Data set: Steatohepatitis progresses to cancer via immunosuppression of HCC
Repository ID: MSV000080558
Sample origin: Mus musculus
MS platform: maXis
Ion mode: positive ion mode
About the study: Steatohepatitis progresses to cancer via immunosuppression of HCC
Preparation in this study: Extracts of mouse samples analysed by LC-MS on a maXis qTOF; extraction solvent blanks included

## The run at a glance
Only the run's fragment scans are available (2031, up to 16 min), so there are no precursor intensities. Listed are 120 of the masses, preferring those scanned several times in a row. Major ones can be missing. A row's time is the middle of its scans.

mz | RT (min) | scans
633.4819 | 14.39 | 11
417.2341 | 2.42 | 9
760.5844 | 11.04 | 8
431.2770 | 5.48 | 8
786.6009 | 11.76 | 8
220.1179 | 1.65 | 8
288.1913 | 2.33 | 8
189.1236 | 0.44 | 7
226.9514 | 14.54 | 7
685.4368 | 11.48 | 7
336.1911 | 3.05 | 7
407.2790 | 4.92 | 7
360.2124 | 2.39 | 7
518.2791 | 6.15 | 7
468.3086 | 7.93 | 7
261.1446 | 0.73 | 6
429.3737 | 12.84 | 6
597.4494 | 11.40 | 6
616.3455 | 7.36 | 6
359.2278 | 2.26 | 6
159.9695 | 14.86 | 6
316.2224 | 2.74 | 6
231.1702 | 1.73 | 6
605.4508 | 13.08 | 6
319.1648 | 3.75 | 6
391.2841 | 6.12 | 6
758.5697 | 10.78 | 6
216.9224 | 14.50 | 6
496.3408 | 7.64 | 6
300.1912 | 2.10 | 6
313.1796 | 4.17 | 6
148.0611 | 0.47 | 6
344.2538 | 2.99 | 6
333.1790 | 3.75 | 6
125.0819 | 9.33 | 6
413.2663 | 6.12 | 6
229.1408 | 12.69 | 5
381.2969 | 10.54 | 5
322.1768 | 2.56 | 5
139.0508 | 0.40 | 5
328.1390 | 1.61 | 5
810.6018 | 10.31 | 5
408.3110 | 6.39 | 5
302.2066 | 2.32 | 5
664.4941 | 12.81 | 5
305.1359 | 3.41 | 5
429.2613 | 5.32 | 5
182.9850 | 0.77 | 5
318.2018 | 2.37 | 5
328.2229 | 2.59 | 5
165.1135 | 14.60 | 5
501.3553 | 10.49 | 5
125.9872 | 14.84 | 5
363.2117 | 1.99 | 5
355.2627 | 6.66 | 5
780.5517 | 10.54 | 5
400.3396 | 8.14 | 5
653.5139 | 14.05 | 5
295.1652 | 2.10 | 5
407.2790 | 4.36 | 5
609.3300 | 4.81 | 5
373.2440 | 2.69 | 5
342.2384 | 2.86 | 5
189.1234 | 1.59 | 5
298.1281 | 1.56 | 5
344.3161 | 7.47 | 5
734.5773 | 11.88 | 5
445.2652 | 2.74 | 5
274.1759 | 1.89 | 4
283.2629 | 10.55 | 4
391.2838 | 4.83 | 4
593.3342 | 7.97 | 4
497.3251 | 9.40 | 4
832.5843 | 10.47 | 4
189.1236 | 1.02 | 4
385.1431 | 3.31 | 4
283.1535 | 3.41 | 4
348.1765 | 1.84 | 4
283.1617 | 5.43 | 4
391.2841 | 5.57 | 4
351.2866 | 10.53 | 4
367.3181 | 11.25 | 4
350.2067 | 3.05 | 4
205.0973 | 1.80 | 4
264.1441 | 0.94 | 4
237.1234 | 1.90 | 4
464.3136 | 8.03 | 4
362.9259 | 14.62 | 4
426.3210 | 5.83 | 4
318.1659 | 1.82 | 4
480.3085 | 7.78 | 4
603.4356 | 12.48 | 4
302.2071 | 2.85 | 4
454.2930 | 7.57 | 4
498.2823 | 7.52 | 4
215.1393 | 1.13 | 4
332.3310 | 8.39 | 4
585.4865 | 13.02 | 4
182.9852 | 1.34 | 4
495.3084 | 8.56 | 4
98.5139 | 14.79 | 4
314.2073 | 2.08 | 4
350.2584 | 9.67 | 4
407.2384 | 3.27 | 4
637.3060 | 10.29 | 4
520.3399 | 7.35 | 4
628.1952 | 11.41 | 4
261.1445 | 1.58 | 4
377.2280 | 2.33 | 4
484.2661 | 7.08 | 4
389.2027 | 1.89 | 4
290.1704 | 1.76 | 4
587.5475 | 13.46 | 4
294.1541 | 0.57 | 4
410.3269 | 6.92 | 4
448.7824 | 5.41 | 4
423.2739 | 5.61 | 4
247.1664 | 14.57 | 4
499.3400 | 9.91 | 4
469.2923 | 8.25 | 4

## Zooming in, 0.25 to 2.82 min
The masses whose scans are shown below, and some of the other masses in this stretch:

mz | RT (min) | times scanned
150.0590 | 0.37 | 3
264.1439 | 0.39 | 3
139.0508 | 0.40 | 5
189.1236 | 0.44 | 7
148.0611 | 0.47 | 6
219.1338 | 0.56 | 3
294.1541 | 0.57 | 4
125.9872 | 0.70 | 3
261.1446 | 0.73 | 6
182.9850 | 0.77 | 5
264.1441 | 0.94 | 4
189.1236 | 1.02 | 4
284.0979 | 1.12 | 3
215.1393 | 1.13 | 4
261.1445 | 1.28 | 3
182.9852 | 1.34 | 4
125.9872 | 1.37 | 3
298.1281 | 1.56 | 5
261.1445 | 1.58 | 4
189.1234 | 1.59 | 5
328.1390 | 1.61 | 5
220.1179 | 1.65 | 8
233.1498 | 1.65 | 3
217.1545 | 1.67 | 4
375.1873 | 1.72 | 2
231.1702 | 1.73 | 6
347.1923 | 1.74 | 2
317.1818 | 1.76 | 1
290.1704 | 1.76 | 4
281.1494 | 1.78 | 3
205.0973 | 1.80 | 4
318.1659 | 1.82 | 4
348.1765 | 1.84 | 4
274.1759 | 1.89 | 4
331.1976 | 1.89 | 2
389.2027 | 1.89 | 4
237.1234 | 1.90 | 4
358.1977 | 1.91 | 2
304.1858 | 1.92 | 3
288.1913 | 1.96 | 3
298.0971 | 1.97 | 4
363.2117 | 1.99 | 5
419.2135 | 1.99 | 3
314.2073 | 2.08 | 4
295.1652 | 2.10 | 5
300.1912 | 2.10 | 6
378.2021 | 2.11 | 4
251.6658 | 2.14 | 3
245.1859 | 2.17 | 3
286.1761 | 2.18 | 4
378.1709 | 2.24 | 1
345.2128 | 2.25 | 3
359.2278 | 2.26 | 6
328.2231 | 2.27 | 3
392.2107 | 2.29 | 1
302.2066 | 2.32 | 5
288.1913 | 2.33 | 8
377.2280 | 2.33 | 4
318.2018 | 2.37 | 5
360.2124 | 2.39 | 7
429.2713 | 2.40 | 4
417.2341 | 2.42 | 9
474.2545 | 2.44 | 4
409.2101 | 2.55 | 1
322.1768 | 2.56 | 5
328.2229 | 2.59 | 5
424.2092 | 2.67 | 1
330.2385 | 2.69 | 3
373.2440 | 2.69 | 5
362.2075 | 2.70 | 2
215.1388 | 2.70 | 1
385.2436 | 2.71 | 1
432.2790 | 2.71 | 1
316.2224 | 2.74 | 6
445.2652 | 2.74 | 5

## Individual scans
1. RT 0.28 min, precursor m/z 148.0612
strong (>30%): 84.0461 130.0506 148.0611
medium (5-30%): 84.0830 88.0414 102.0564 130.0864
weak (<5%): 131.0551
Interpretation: Likely glutamic acid, NC(CCC(=O)O)C(=O)O (C5H9NO4, [M+H]+). Class: Carboxylic acids and derivatives. This scan alone may not settle the call.
Possible structures for C5H9NO4 [M+H]+ (probability):
  glutamic acid, NC(CCC(=O)O)C(=O)O, p=0.87
  none of these, p=0.13
Peak formulas, by exact mass:
  102.0564 = C4H8NO2+
  130.0506 = C5H8NO3+
  148.0611 = C5H10NO4+ precursor

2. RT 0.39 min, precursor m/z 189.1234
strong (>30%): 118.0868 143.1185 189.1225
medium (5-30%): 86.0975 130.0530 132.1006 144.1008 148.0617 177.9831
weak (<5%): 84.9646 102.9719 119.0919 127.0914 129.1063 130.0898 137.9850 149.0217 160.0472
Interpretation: Ion C8H17N2O3+, likely [M+H]+ of C8H16N2O3; structure open. Class: Carboxylic acids and derivatives.
Possible structures for C8H16N2O3 [M+H]+ (probability):
  Gly-Ile, CCC(C)C(NC(=O)CN)C(=O)O, p=0.08
  Ala-Val, CC(N)C(=O)NC(C(=O)O)C(C)C, p=0.06
  none of these, p=0.86
Peak formulas, by exact mass:
  86.0975 = C5H12N+
  118.0868 = C5H12NO2+
  132.1006 = C6H14NO2+
  143.1185 = C7H15N2O+
  144.1008 = C7H14NO2+
  189.1225 = C8H17N2O3+ precursor

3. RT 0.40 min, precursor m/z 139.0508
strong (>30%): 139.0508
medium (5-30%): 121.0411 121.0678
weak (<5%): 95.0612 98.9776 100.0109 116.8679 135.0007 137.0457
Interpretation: Ion C6H7N2O2+, likely [M+H]+ of C6H6N2O2; structure open.
Possible structures for C6H6N2O2 [M+H]+ (probability):
  Urocanic acid, O=C(O)C=Cc1cnc[nH]1, p=0.31
  none of these, p=0.69
Peak formulas, by exact mass:
  95.0612 = C5H7N2+
  121.0411 = C6H5N2O+

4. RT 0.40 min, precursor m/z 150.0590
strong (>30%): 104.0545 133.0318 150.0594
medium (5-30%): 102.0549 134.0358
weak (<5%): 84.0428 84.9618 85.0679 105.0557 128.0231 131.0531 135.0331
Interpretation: Composition C5H12NO2S+; not identified further. This scan alone may not settle the call.

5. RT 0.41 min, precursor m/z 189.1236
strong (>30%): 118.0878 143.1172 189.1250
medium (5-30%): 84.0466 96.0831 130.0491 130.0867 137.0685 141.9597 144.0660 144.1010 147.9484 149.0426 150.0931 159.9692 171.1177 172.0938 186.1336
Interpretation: Ion C8H17N2O3+, likely [M+H]+ of C8H16N2O3; structure open.

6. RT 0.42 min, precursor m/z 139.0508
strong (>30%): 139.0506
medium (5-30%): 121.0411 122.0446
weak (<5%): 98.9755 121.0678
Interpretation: Ion C6H7N2O2+, likely [M+H]+ of C6H6N2O2; structure open.

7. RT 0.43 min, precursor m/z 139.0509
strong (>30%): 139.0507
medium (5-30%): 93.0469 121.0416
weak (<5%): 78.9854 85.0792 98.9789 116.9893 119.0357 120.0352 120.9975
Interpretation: Composition C6H7N2O2+; not identified further. This scan alone may not settle the call.

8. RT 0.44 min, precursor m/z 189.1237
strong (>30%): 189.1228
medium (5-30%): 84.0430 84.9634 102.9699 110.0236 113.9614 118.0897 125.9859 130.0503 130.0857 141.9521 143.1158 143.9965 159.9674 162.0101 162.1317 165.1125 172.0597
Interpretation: Composition C8H17N2O3+; not identified further. This scan alone may not settle the call.

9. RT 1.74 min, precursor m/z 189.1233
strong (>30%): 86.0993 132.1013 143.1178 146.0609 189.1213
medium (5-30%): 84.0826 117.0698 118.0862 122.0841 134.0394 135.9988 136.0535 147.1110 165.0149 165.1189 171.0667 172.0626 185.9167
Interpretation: Ion C8H17N2O3+, likely [M+H]+ of C8H16N2O3; structure open.

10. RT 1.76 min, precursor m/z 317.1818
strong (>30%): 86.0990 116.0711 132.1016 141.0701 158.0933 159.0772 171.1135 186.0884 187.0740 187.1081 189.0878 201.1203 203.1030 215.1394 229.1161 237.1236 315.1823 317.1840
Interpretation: Ion C13H25N4O5+, likely [M+H]+ of C13H24N4O5; structure open. This scan alone may not settle the call.
Peak formulas, by exact mass:
  116.0711 = C5H10NO2+
  132.1016 = C6H14NO2+
  141.0701 = C11H9+
  158.0933 = C6H12N3O2+
  159.0772 = C6H11N2O3+
  171.1135 = C8H15N2O2+
  187.1081 = C8H15N2O3+
  189.0878 = C7H13N2O4+
  203.1030 = C8H15N2O4+
  215.1394 = C10H19N2O3+
  229.1161 = C10H17N2O4+
  237.1236 = C12H17N2O3+

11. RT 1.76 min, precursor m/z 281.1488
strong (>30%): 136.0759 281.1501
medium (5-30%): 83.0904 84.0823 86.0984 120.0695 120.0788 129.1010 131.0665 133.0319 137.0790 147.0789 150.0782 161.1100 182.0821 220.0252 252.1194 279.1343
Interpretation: Ion C14H21N2O4+, likely [M+H]+ of C14H20N2O4; structure open. Class: Carboxylic acids and derivatives.
Possible structures for C14H20N2O4 [M+H]+ (probability):
  Tyrosyl-Valine, CC(C)C(NC(=O)C(N)Cc1ccc(O)cc1)C(=O)O, p=0.14
  none of these, p=0.86
Peak formulas, by exact mass:
  84.0823 = C5H10N+
  129.1010 = C6H13N2O+
  136.0759 = C8H10NO+
  147.0789 = C10H11O+
  182.0821 = C9H12NO3+
  281.1501 = C14H21N2O4+ precursor

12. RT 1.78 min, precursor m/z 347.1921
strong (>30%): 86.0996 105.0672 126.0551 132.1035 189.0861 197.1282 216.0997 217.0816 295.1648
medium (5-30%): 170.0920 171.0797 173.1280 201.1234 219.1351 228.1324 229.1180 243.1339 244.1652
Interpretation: Tentative composition C14H27N4O6+. This scan alone may not settle the call.
Possible structures (probability):
  Ser-Gln-Leu, CC(C)CC(NC(=O)C(CCC(N)=O)NC(=O)C(N)CO)C(=O)O as [M+H]+, p=0.10
  Ser-Gln-Ile, CCC(C)C(NC(=O)C(CCC(N)=O)NC(=O)C(N)CO)C(=O)O as [M+H]+, p=0.04
  COC(=O)C=CC(=O)NCC(NC(=O)C(N)CC(C)C)C(=O)O as [M+NH4]+, p=0.03
  none of these, p=0.83
Peak formulas, by exact mass:
  105.0672 = C3H9N2O2+
  126.0551 = C6H8NO2+
  170.0920 = C7H12N3O2+
  171.0797 = C12H11O+
  173.1280 = C8H17N2O2+
  189.0861 = C7H13N2O4+
  197.1282 = C10H17N2O2+
  201.1234 = C9H17N2O3+
  217.0816 = C8H13N2O5+
  219.1351 = C9H19N2O4+
  228.1324 = C10H18N3O3+
  229.1180 = C10H17N2O4+
  243.1339 = C11H19N2O4+
  244.1652 = C11H22N3O3+

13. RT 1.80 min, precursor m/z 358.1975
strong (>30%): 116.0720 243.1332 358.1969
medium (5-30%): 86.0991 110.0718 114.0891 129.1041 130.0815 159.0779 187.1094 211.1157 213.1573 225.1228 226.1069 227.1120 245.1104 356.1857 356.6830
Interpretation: Ion C16H28N3O6+, likely [M+H]+ of C16H27N3O6; structure open. Class: Carboxylic acids and derivatives. This scan alone may not settle the call.
Possible structures for C16H27N3O6 [M+H]+ (probability):
  NCCCCCC(=O)NC(CCC(=O)O)C(=O)N1CCCC1C(=O)O (in silico), p=0.15
  none of these, p=0.85
Peak formulas, by exact mass:
  110.0718 = C5H8N3+
  116.0720 = C5H10NO2+
  159.0779 = C6H11N2O3+
  213.1573 = C11H21N2O2+
  225.1228 = C11H17N2O3+
  226.1069 = C11H16NO4+
  243.1332 = C11H19N2O4+
  245.1104 = C10H17N2O5+
  358.1969 = C16H28N3O6+ precursor

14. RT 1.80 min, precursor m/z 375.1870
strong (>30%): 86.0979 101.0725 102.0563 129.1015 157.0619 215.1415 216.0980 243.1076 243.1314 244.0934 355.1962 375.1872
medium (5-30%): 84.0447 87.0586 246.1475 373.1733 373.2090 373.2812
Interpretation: Ion C15H27N4O7+, likely [M+H]+ of C15H26N4O7; structure open. This scan alone may not settle the call.
Peak formulas, by exact mass:
  84.0447 = C4H6NO+
  86.0979 = C5H12N+
  101.0725 = C4H9N2O+
  102.0563 = C4H8NO2+
  129.1015 = C6H13N2O+
  157.0619 = C6H9N2O3+
  216.0980 = C8H14N3O4+
  243.1076 = C9H15N4O4+
  244.0934 = C9H14N3O5+
  375.1872 = C15H27N4O7+ precursor

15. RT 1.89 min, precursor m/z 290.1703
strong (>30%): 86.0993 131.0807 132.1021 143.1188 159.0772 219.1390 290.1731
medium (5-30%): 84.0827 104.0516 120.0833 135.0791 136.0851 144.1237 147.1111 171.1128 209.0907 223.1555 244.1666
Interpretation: Composition C12H24N3O5+; not identified further. This scan alone may not settle the call.
Possible structures for C12H23N3O5 [M+H]+ (probability):
  Ser-Ala-Ile, CCC(C)C(NC(=O)C(C)NC(=O)C(N)CO)C(=O)O, p=0.11
  Ala-Ser-Ile, CCC(C)C(NC(=O)C(CO)NC(=O)C(C)N)C(=O)O, p=0.11
  Thr-Gly-Ile, CCC(C)C(NC(=O)CNC(=O)C(N)C(C)O)C(=O)O, p=0.09
  Gly-Thr-Ile, CCC(C)C(NC(=O)C(NC(=O)CN)C(C)O)C(=O)O, p=0.04
  none of these, p=0.65
Peak formulas, by exact mass:
  131.0807 = C5H11N2O2+
  132.1021 = C6H14NO2+
  136.0851 = C7H10N3+
  143.1188 = C7H15N2O+
  147.1111 = C6H15N2O2+
  159.0772 = C6H11N2O3+
  171.1128 = C8H15N2O2+
  209.0907 = C10H13N2O3+
  223.1555 = C10H23O5+
  244.1666 = C11H22N3O3+
  290.1731 = C12H24N3O5+ precursor

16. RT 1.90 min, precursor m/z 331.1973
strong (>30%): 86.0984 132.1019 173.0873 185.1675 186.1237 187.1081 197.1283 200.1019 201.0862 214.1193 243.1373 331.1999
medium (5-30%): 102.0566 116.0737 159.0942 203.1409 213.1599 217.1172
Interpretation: Ion C14H27N4O5+, likely [M+H]+ of C14H26N4O5; structure open. This scan alone may not settle the call.
Peak formulas, by exact mass:
  132.1019 = C6H14NO2+
  186.1237 = C8H16N3O2+
  187.1081 = C8H15N2O3+
  197.1283 = C10H17N2O2+
  200.1019 = C8H14N3O3+
  201.0862 = C8H13N2O4+
  213.1599 = C11H21N2O2+
  214.1193 = C9H16N3O3+
  217.1172 = C9H17N2O4+
  331.1999 = C14H27N4O5+ precursor

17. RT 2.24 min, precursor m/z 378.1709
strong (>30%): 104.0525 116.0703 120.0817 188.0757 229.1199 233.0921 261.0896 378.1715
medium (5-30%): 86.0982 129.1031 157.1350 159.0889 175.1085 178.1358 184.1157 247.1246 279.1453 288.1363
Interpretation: Small ions: 157.1350 C8H17N2O+, 116.0703 C5H10NO2+. No confident formula. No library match.

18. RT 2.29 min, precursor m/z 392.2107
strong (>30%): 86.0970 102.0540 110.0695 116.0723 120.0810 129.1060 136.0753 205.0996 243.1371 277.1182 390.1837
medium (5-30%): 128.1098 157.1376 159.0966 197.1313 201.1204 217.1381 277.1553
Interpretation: Small ions: 120.0810 C8H10N+, 102.0540 C4H8NO2+, 86.0970 C5H12N+. Often a marker: 120.0810 (phenylalanine immonium), 86.0970 (leucine or isoleucine immonium); isomers are possible. No confident formula. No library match.

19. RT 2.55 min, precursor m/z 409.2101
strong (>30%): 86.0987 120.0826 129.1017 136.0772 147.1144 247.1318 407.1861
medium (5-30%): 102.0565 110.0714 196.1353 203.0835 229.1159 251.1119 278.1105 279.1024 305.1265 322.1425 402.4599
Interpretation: Composition C22H30N2NaO4+; not identified further. Class: Carboxylic acids and derivatives. This ion alone may not settle the call.
Peak formulas, by exact mass:
  102.0565 = C4H8NO2+
  129.1017 = C6H13N2O+
  136.0772 = C8H10NO+

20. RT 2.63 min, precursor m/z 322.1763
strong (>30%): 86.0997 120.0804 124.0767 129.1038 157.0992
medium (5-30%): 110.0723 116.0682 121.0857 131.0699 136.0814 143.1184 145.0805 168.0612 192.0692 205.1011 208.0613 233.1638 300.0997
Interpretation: Tentative composition C16H24N3O4+.
Peak formulas, by exact mass:
  120.0804 = C8H10N+
  124.0767 = C7H10NO+
  129.1038 = C6H13N2O+
  131.0699 = C6H11O3+
  143.1184 = C7H15N2O+
  208.0613 = C10H10NO4+
  233.1638 = C14H21N2O+

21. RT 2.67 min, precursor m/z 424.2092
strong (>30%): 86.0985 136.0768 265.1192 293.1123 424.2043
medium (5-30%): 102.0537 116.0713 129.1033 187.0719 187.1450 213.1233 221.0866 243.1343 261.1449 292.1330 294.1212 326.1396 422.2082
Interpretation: Tentative composition C20H30N3O7+.
Possible structures for C20H29N3O7 [M+H]+ (probability):
  Tyr-Glu-Leu, CC(C)CC(NC(=O)C(CCC(=O)O)NC(=O)C(N)Cc1ccc(O)cc1)C(=O)O, p=0.14
  Tyr-Glu-Ile, CCC(C)C(NC(=O)C(CCC(=O)O)NC(=O)C(N)Cc1ccc(O)cc1)C(=O)O, p=0.11
  Glu-Tyr-Ile, CCC(C)C(NC(=O)C(Cc1ccc(O)cc1)NC(=O)C(N)CCC(=O)O)C(=O)O, p=0.07
  Glu-Tyr-Leu, CC(C)CC(NC(=O)C(Cc1ccc(O)cc1)NC(=O)C(N)CCC(=O)O)C(=O)O, p=0.05
  none of these, p=0.63
Peak formulas, by exact mass:
  102.0537 = C4H8NO2+
  116.0713 = C5H10NO2+
  129.1033 = C6H13N2O+
  136.0768 = C8H10NO+
  187.0719 = C7H11N2O4+
  187.1450 = C9H19N2O2+
  213.1233 = C10H17N2O3+
  243.1343 = C11H19N2O4+
  261.1449 = C11H21N2O5+
  292.1330 = C19H18NO2+
  293.1123 = C14H17N2O5+
  326.1396 = C19H20NO4+
  424.2043 = C20H30N3O7+ precursor

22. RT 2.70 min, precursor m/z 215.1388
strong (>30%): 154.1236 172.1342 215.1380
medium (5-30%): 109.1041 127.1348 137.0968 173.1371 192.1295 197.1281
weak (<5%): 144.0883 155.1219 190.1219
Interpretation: Ion C10H19N2O3+, likely [M+H]+ of C10H18N2O3; structure open.
Possible structures for C10H18N2O3 [M+H]+ (probability):
  Dethiobiotin, CC1NC(=O)NC1CCCCCC(=O)O, p=0.38
  2-[1-[(carbamoylamino)methyl]cyclohexyl]acetic acid, NC(=O)NCC1(CC(=O)O)CCCCC1, p=0.16
  none of these, p=0.46
Peak formulas, by exact mass:
  137.0968 = C9H13O+
  154.1236 = C9H16NO+
  172.1342 = C9H18NO2+
  197.1281 = C10H17N2O2+
  215.1380 = C10H19N2O3+ precursor

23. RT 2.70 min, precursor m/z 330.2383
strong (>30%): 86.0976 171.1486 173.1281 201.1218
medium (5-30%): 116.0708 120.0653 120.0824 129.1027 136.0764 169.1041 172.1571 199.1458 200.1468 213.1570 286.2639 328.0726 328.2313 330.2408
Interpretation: Ion C16H32N3O4+, likely [M+H]+ of C16H31N3O4; structure open. This scan alone may not settle the call.
Peak formulas, by exact mass:
  86.0976 = C5H12N+
  116.0708 = C5H10NO2+
  120.0653 = C4H10NO3+
  129.1027 = C6H13N2O+
  136.0764 = C8H10NO+
  171.1486 = C9H19N2O+
  173.1281 = C8H17N2O2+
  201.1218 = C9H17N2O3+
  330.2408 = C16H32N3O4+ precursor

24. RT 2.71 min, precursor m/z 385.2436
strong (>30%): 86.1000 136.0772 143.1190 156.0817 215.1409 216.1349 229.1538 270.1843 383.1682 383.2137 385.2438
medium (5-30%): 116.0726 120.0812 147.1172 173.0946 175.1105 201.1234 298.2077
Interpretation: Ion C18H33N4O5+, likely [M+H]+ of C18H32N4O5; structure open. This scan alone may not settle the call.
Peak formulas, by exact mass:
  120.0812 = C8H10N+
  136.0772 = C8H10NO+
  143.1190 = C7H15N2O+
  147.1172 = C11H15+
  156.0817 = C11H10N+
  175.1105 = C12H15O+
  201.1234 = C9H17N2O3+
  216.1349 = C9H18N3O3+
  229.1538 = C11H21N2O3+
  385.2438 = C18H33N4O5+ precursor

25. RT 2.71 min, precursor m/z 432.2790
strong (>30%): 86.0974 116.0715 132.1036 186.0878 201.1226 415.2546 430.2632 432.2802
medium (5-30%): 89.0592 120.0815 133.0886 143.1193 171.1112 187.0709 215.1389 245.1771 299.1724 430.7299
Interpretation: Composition C18H42NO10+; not identified further. This scan alone may not settle the call.

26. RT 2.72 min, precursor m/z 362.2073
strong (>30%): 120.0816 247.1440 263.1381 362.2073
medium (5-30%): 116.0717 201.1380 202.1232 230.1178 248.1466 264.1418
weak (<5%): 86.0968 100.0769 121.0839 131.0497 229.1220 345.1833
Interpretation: Tentatively Val-Phe-Pro, CC(C)C(N)C(=O)NC(Cc1ccccc1)C(=O)N1CCCC1C(=O)O or a related isomer (C19H27N3O4, [M+H]+). Class: Carboxylic acids and derivatives.
Peak formulas, by exact mass:
  86.0968 = C5H12N+
  100.0769 = C5H10NO+
  116.0717 = C5H10NO2+
  120.0816 = C8H10N+
  131.0497 = C9H7O+
  201.1380 = C13H17N2+
  202.1232 = C13H16NO+
  229.1220 = C15H17O2+
  230.1178 = C14H16NO2+
  247.1440 = C14H19N2O2+
  263.1381 = C14H19N2O3+
  345.1833 = C19H25N2O4+

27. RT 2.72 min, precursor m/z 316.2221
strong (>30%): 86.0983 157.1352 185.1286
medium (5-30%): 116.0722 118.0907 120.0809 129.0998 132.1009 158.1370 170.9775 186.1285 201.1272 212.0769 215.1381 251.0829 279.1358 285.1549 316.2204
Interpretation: Tentative composition C15H30N3O4+. This scan alone may not settle the call. Some main peaks are unassigned, so the spectrum may be mixed.

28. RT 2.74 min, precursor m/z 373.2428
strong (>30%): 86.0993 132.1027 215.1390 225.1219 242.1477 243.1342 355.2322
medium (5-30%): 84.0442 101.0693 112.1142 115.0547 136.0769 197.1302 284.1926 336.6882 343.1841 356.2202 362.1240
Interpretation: Ion C17H33N4O5+, likely [M+H]+ of C17H32N4O5; structure open. Class: Polypeptides. This scan alone may not settle the call.
Peak formulas, by exact mass:
  84.0442 = C4H6NO+
  101.0693 = C4H9N2O+
  115.0547 = C9H7+
  132.1027 = C6H14NO2+
  136.0769 = C8H10NO+
  215.1390 = C10H19N2O3+
  225.1219 = C11H17N2O3+
  242.1477 = C11H20N3O3+
  243.1342 = C11H19N2O4+
  355.2322 = C17H31N4O4+
  356.2202 = C17H30N3O5+

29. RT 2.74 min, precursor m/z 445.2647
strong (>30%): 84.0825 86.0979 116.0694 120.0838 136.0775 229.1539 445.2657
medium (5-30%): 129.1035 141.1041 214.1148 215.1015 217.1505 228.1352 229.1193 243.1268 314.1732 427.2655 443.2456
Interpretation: Ion C20H37N4O7+, likely [M+H]+ of C20H36N4O7; structure open. This scan alone may not settle the call.
Peak formulas, by exact mass:
  86.0979 = C5H12N+
  116.0694 = C5H10NO2+
  129.1035 = C6H13N2O+
  215.1015 = C9H15N2O4+
  228.1352 = C10H18N3O3+
  229.1193 = C10H17N2O4+
  229.1539 = C11H21N2O3+
  445.2657 = C20H37N4O7+ precursor

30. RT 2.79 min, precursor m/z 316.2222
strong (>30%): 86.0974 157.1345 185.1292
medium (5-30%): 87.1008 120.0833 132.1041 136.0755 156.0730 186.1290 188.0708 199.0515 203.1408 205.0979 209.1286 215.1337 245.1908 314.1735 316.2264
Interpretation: Ion C15H30N3O4+, likely [M+H]+ of C15H29N3O4; structure open.
Peak formulas, by exact mass:
  86.0974 = C5H12N+
  136.0755 = C8H10NO+
  157.1345 = C8H17N2O+
  185.1292 = C9H17N2O2+
  186.1290 = C13H16N+
  316.2264 = C15H30N3O4+ precursor

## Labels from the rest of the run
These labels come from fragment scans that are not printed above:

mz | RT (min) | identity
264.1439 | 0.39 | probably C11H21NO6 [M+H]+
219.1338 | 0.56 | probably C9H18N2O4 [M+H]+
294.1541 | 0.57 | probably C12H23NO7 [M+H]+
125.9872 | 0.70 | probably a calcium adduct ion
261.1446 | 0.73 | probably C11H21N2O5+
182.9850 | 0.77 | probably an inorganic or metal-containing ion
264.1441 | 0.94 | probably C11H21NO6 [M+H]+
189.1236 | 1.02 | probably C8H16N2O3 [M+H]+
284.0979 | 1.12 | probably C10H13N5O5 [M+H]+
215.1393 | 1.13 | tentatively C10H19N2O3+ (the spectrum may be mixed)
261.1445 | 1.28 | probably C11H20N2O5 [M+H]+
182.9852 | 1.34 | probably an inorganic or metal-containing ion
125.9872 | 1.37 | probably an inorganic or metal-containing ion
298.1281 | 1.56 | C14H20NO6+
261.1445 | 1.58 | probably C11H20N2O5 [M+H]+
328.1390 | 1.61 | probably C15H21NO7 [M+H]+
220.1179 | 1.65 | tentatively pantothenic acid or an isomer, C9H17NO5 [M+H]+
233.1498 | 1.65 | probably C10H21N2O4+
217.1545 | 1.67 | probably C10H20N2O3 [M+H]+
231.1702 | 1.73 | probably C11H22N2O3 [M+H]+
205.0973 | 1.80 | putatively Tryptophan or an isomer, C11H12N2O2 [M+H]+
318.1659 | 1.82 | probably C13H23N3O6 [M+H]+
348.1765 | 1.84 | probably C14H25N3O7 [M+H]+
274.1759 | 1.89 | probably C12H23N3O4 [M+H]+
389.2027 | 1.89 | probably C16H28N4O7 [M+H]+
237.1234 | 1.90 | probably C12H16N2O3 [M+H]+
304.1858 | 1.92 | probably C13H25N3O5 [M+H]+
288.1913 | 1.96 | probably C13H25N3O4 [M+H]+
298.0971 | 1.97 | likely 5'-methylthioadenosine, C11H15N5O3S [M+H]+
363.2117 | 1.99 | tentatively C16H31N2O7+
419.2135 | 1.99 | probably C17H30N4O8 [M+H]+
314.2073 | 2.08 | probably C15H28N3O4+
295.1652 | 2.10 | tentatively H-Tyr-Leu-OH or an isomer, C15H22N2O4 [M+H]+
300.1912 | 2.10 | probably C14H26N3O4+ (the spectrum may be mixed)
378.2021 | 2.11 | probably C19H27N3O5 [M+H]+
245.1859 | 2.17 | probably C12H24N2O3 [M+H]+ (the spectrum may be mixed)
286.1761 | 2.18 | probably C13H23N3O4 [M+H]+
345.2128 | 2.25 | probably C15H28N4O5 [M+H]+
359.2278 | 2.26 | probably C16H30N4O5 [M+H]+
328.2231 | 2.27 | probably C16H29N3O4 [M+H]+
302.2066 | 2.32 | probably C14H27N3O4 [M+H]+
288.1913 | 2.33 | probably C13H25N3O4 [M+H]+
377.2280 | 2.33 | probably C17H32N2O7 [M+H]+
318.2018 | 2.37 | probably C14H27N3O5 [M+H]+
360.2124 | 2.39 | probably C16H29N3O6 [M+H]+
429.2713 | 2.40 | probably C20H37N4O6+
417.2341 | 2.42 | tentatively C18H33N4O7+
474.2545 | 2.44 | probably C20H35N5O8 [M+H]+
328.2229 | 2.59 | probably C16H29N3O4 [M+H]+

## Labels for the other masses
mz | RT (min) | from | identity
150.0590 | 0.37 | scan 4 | probably C5H12NO2S+
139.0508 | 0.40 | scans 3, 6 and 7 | probably C6H6N2O2 [M+H]+
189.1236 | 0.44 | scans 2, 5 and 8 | probably C8H16N2O3 [M+H]+
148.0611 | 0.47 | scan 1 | likely glutamic acid, C5H9NO4 [M+H]+
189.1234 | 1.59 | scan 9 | probably C8H16N2O3 [M+H]+
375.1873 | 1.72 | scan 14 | probably C15H26N4O7 [M+H]+
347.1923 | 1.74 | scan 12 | tentatively C14H27N4O6+
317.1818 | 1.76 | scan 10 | probably C13H24N4O5 [M+H]+
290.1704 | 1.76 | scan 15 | probably C12H24N3O5+
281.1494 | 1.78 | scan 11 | probably C14H20N2O4 [M+H]+
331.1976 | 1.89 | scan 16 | probably C14H26N4O5 [M+H]+
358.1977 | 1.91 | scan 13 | probably C16H27N3O6 [M+H]+
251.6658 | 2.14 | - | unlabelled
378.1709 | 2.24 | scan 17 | unlabelled
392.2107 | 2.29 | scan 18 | unlabelled
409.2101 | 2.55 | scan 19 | probably C22H30N2NaO4+
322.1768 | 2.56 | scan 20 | tentatively C16H24N3O4+
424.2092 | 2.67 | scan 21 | tentatively C20H30N3O7+
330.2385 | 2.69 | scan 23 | probably C16H31N3O4 [M+H]+
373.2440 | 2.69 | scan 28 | probably C17H32N4O5 [M+H]+
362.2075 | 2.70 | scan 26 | tentatively Val-Phe-Pro or an isomer, C19H27N3O4 [M+H]+
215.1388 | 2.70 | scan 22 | probably C10H18N2O3 [M+H]+
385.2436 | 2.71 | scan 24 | probably C18H32N4O5 [M+H]+
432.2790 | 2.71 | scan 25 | probably C18H42NO10+
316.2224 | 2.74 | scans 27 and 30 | probably C15H29N3O4 [M+H]+
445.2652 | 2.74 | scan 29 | probably C20H36N4O7 [M+H]+